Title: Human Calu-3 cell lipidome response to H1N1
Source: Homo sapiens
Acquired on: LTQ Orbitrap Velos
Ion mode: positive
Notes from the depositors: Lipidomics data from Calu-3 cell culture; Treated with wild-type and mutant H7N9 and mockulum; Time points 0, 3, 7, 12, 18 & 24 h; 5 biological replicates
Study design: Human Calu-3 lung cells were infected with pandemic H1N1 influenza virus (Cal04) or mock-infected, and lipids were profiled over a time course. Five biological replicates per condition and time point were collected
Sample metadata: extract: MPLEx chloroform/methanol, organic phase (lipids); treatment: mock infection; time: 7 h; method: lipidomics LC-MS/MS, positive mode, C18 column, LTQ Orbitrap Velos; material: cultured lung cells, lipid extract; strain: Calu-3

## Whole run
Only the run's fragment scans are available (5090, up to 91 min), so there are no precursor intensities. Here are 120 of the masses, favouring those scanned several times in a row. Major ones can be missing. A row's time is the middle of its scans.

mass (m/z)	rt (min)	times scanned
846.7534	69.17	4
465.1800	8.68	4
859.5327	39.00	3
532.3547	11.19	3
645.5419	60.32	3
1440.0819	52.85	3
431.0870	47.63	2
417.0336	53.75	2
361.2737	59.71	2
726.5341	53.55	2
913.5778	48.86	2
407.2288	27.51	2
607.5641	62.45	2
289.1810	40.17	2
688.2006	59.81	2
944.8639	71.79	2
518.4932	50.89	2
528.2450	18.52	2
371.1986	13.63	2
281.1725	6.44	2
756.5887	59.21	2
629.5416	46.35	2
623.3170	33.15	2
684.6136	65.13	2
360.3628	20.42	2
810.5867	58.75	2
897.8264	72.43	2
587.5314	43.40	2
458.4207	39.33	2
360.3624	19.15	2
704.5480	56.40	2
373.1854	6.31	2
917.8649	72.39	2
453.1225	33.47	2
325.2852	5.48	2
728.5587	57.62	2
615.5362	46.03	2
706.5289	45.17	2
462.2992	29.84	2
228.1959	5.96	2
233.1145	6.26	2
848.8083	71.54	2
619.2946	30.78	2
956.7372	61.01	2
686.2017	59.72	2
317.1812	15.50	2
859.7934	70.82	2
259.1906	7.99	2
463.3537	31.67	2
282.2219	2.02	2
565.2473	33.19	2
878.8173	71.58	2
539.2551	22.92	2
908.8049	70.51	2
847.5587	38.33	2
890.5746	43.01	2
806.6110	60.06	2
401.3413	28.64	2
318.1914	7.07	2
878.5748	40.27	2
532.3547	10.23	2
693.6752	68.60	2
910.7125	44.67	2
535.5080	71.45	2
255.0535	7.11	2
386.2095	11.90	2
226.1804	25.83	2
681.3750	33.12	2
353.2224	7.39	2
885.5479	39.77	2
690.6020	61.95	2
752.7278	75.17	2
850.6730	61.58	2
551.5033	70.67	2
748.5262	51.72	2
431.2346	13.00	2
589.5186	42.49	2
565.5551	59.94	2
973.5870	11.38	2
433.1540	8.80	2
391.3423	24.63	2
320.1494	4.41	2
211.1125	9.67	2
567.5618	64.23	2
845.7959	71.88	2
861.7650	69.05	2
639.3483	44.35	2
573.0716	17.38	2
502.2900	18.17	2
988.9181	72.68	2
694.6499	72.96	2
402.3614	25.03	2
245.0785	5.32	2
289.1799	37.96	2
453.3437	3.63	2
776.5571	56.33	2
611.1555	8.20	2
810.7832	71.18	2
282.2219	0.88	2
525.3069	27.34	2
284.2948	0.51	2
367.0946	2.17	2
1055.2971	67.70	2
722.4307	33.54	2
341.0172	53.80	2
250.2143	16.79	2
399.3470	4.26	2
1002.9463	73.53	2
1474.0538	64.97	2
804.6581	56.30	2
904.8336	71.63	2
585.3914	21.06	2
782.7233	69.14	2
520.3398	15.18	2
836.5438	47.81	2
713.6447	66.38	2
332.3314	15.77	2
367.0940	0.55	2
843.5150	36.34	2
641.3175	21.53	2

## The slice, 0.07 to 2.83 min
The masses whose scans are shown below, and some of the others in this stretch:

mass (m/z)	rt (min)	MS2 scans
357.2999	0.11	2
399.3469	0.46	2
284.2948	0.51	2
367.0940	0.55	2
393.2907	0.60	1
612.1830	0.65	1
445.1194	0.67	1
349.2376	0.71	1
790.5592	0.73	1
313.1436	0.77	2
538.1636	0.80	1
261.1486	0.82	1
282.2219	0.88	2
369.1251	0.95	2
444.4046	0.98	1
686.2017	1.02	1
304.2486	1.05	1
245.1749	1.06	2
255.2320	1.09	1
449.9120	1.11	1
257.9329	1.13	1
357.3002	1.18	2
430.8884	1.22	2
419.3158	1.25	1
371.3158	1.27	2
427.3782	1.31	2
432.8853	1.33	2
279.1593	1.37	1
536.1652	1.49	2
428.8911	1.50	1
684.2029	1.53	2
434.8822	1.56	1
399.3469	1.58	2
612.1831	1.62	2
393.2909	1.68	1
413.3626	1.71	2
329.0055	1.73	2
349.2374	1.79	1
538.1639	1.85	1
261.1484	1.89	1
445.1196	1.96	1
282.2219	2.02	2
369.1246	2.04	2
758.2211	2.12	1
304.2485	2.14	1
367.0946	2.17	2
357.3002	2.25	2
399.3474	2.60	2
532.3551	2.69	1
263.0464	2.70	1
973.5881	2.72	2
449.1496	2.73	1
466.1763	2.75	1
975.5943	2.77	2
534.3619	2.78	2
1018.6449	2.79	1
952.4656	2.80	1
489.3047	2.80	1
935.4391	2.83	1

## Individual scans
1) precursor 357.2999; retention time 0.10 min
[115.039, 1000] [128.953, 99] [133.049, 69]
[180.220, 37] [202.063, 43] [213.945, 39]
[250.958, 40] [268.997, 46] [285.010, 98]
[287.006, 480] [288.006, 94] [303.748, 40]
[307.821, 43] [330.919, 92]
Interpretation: Ion C21H41O4+, likely [M+H]+ of C21H40O4; structure open. Likely class: Fatty Acyls.
Fragment ions:
  115.039: C5H7O3+
  133.049: C5H9O4+

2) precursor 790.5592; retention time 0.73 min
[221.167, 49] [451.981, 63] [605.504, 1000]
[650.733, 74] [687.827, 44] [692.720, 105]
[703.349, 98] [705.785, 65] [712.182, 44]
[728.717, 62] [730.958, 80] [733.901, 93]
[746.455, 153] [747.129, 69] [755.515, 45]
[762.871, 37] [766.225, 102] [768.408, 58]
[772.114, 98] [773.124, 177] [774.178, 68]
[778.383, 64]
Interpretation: Tentative composition C42H81NO10P+. Likely class: Glycerophospholipids.
Fragment ions:
  605.504: C38H70O3P+

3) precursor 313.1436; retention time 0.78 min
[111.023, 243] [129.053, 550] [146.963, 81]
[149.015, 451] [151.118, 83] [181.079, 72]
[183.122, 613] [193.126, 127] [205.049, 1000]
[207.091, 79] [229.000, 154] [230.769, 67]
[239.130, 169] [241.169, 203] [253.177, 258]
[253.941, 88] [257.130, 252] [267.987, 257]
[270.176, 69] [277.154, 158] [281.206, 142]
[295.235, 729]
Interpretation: Tentative composition C19H21O4+.

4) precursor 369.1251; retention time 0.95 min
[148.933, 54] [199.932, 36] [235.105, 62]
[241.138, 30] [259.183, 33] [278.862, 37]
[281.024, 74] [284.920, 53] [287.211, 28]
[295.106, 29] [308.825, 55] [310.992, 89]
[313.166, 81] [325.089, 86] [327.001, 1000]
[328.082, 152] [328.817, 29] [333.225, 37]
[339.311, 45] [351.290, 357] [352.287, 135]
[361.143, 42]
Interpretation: Tentative composition C21H22O4P+. This scan alone may not settle the call. Some main peaks are unassigned, so the spectrum may be mixed.

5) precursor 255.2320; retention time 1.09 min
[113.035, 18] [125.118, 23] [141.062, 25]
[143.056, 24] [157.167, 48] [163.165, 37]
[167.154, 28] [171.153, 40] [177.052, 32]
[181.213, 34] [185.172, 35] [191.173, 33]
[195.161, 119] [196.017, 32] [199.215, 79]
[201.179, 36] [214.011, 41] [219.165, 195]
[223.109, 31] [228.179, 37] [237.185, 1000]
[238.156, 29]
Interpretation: Tentative composition C16H31O2+. This scan alone may not settle the call. Some main peaks are unassigned, so the spectrum may be mixed.

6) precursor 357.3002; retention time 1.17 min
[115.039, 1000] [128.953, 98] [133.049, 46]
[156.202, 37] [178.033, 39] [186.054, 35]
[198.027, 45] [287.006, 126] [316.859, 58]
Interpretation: Ion C21H41O4+, likely [M+H]+ of C21H40O4; structure open. Likely class: Fatty Acyls.
Fragment ions:
  115.039: C5H7O3+
  133.049: C5H9O4+

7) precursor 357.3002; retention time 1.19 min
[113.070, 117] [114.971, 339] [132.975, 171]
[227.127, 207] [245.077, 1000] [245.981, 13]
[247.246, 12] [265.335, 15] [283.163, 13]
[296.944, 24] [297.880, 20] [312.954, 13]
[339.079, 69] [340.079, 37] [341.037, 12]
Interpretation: Composition C21H41O4+; not identified further. This scan alone may not settle the call. Some main peaks are unassigned, so the spectrum may be mixed.

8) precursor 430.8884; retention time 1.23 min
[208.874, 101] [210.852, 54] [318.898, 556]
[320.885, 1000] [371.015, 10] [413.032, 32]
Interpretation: Likely inorganic or metal-containing ion. This scan alone may not settle the call.

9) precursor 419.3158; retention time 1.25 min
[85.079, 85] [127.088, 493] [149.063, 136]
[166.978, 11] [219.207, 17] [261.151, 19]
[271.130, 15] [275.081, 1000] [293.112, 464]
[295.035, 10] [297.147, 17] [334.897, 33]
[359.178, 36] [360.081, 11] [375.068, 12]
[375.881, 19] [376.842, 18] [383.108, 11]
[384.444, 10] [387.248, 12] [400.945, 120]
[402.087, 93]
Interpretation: Tentative composition C26H43O4+. This scan alone may not settle the call. Some main peaks are unassigned, so the spectrum may be mixed.

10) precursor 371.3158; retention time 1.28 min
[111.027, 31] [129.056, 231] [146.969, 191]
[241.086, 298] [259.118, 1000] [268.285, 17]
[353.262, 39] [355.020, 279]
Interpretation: Composition C22H43O4+; not identified further. This scan alone may not settle the call. Some main peaks are unassigned, so the spectrum may be mixed.

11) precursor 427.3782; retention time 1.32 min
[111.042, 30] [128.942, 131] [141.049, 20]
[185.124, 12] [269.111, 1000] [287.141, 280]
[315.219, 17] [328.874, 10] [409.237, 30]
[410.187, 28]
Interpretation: Composition C26H51O4+; not identified further. This scan alone may not settle the call. Some main peaks are unassigned, so the spectrum may be mixed.

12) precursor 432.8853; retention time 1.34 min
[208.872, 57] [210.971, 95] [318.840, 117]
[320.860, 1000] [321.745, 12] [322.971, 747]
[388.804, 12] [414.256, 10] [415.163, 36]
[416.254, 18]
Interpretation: Likely inorganic or metal-containing ion.

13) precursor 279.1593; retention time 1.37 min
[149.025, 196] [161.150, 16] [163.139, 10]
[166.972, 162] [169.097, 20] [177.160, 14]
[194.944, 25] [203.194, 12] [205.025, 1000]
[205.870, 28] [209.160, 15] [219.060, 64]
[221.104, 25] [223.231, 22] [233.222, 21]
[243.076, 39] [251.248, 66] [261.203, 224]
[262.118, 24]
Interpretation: Composition C16H23O4+; not identified further. This scan alone may not settle the call. Some main peaks are unassigned, so the spectrum may be mixed.

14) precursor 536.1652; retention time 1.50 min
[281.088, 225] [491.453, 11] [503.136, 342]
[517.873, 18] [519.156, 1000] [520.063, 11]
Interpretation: Likely siloxane background ion. This scan alone may not settle the call.

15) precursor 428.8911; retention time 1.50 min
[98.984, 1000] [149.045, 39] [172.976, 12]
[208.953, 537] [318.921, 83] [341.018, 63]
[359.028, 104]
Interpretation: [M+H]+ of C9H15Cl6O4P; probably Tris(1,3-dichloro-2-propyl) phosphate, O=P(OC(CCl)CCl)(OC(CCl)CCl)OC(CCl)CCl or a near isomer. Likely class: Organic phosphoric acids and derivatives.
Fragment ions:
  208.953: C3H8Cl2O4P+
Candidates for C9H15Cl6O4P [M+H]+, with the chance of each:
  Tris(1,3-dichloro-2-propyl) phosphate, O=P(OC(CCl)CCl)(OC(CCl)CCl)OC(CCl)CCl 40%
  something else 60%

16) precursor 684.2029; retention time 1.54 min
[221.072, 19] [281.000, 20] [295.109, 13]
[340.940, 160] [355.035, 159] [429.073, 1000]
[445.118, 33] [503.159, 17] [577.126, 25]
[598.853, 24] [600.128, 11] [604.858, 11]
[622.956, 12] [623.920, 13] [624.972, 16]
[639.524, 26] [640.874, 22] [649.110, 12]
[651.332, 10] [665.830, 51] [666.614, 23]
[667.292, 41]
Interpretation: Likely siloxane background ion. This scan alone may not settle the call.

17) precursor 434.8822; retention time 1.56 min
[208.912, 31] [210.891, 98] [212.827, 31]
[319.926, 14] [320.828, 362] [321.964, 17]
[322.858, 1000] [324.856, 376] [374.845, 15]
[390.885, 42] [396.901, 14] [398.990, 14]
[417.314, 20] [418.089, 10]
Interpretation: Likely inorganic or metal-containing ion.

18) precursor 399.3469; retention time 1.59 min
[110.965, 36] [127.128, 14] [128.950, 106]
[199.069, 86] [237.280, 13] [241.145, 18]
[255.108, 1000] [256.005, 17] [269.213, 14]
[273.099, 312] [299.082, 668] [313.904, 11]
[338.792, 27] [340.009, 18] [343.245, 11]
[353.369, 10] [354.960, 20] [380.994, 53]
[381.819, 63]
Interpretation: Composition C24H47O4+; not identified further. This scan alone may not settle the call. Some main peaks are unassigned, so the spectrum may be mixed.

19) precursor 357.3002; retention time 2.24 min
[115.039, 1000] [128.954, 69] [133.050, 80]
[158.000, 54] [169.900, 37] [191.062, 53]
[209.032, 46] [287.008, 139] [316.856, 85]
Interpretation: Ion C21H41O4+, likely [M+H]+ of C21H40O4; structure open. Likely class: Fatty Acyls.
Fragment ions:
  115.039: C5H7O3+
  133.050: C5H9O4+

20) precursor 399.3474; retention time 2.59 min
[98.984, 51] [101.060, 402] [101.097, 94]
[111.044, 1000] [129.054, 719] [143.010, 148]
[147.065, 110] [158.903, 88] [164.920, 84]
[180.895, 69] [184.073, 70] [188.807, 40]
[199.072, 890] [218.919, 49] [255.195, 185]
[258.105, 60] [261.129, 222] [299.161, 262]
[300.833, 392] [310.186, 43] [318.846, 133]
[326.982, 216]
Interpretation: Ion C24H47O4+, likely [M+H]+ of C24H46O4; structure open. Likely class: Fatty Acyls.
Fragment ions:
  101.060: C5H9O2+
  101.097: C6H13O+
  111.044: C6H7O2+
  129.054: C6H9O3+
  147.065: C6H11O4+
  255.195: C15H27O3+
Candidates for C24H46O4 [M+H]+, with the chance of each:
  bis(7-methyloctyl) hexanedioate, CC(C)CCCCCCOC(=O)CCCCC(=O)OCCCCCCC(C)C 13%
  bis(3,5,5-trimethylhexyl) hexanedioate, CC(CCOC(=O)CCCCC(=O)OCCC(C)CC(C)(C)C)CC(C)(C)C 5%
  dinonyl hexanedioate, CCCCCCCCCOC(=O)CCCCC(=O)OCCCCCCCCC 4%
  something else 78%

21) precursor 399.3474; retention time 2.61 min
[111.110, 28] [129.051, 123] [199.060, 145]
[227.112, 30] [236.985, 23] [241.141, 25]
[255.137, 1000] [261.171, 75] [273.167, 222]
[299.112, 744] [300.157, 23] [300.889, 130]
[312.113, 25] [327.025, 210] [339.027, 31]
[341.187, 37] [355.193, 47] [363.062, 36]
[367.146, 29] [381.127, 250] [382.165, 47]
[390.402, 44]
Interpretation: Composition C24H47O4+; not identified further. This scan alone may not settle the call. Some main peaks are unassigned, so the spectrum may be mixed.

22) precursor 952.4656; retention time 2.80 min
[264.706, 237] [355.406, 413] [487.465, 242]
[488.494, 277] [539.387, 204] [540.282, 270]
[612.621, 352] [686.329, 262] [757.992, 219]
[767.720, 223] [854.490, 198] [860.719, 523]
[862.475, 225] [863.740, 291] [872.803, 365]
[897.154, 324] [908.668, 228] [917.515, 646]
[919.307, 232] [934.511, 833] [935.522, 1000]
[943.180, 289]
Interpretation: Neutral losses: H3PO4 to 854.490.

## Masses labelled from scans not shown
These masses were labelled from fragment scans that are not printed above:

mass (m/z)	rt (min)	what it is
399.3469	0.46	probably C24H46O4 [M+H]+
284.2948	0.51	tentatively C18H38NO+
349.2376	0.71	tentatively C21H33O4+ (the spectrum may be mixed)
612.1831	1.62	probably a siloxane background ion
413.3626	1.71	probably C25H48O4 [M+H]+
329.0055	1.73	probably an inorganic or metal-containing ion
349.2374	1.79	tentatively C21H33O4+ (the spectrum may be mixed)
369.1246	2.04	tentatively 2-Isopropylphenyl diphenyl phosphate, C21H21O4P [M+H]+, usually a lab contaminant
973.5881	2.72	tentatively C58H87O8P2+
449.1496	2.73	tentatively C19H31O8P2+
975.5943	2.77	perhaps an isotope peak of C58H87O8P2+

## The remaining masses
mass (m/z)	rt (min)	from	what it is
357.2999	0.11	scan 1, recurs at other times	probably C21H40O4 [M+H]+ (perhaps background, or a peak's tail)
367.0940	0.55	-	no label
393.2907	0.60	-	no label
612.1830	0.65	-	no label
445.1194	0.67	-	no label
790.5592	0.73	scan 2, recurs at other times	tentatively C42H81NO10P+ (perhaps background, or a peak's tail)
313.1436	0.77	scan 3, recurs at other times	tentatively C19H21O4+ (perhaps background, or a peak's tail)
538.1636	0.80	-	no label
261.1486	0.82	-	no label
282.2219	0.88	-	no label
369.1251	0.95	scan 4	tentatively C21H22O4P+ (the spectrum may be mixed)
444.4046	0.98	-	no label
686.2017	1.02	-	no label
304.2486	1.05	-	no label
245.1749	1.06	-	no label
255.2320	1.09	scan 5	tentatively C16H31O2+ (the spectrum may be mixed)
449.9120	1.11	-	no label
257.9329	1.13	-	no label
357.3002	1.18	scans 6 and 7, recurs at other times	probably C21H40O4 [M+H]+ (perhaps background, or a peak's tail)
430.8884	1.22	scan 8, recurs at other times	probably an inorganic or metal-containing ion (perhaps background, or a peak's tail)
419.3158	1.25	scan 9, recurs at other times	tentatively C26H43O4+ (the spectrum may be mixed) (perhaps background, or a peak's tail)
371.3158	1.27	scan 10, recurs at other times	probably C22H43O4+ (the spectrum may be mixed) (perhaps background, or a peak's tail)
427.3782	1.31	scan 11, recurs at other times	probably C26H51O4+ (the spectrum may be mixed) (perhaps background, or a peak's tail)
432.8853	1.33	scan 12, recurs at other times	probably an inorganic or metal-containing ion (perhaps background, or a peak's tail)
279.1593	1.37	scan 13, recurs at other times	probably C16H23O4+ (the spectrum may be mixed) (perhaps background, or a peak's tail)
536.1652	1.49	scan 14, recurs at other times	probably a siloxane background ion (perhaps background, or a peak's tail)
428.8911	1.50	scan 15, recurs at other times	likely Tris(1,3-dichloro-2-propyl) phosphate or an isomer, C9H15Cl6O4P [M+H]+, usually a lab contaminant (perhaps background, or a peak's tail)
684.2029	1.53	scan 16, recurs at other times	probably a siloxane background ion (perhaps background, or a peak's tail)
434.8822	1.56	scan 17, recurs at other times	probably an inorganic or metal-containing ion (perhaps background, or a peak's tail)
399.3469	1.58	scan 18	probably C24H47O4+ (the spectrum may be mixed)
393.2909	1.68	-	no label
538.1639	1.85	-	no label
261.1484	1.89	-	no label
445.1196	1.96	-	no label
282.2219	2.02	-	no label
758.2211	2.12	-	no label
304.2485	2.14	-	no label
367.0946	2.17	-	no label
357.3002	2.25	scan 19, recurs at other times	probably C21H40O4 [M+H]+ (perhaps background, or a peak's tail)
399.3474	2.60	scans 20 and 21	probably C24H46O4 [M+H]+
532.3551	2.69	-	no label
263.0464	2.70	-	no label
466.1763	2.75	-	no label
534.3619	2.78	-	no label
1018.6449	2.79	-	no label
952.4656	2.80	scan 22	no label
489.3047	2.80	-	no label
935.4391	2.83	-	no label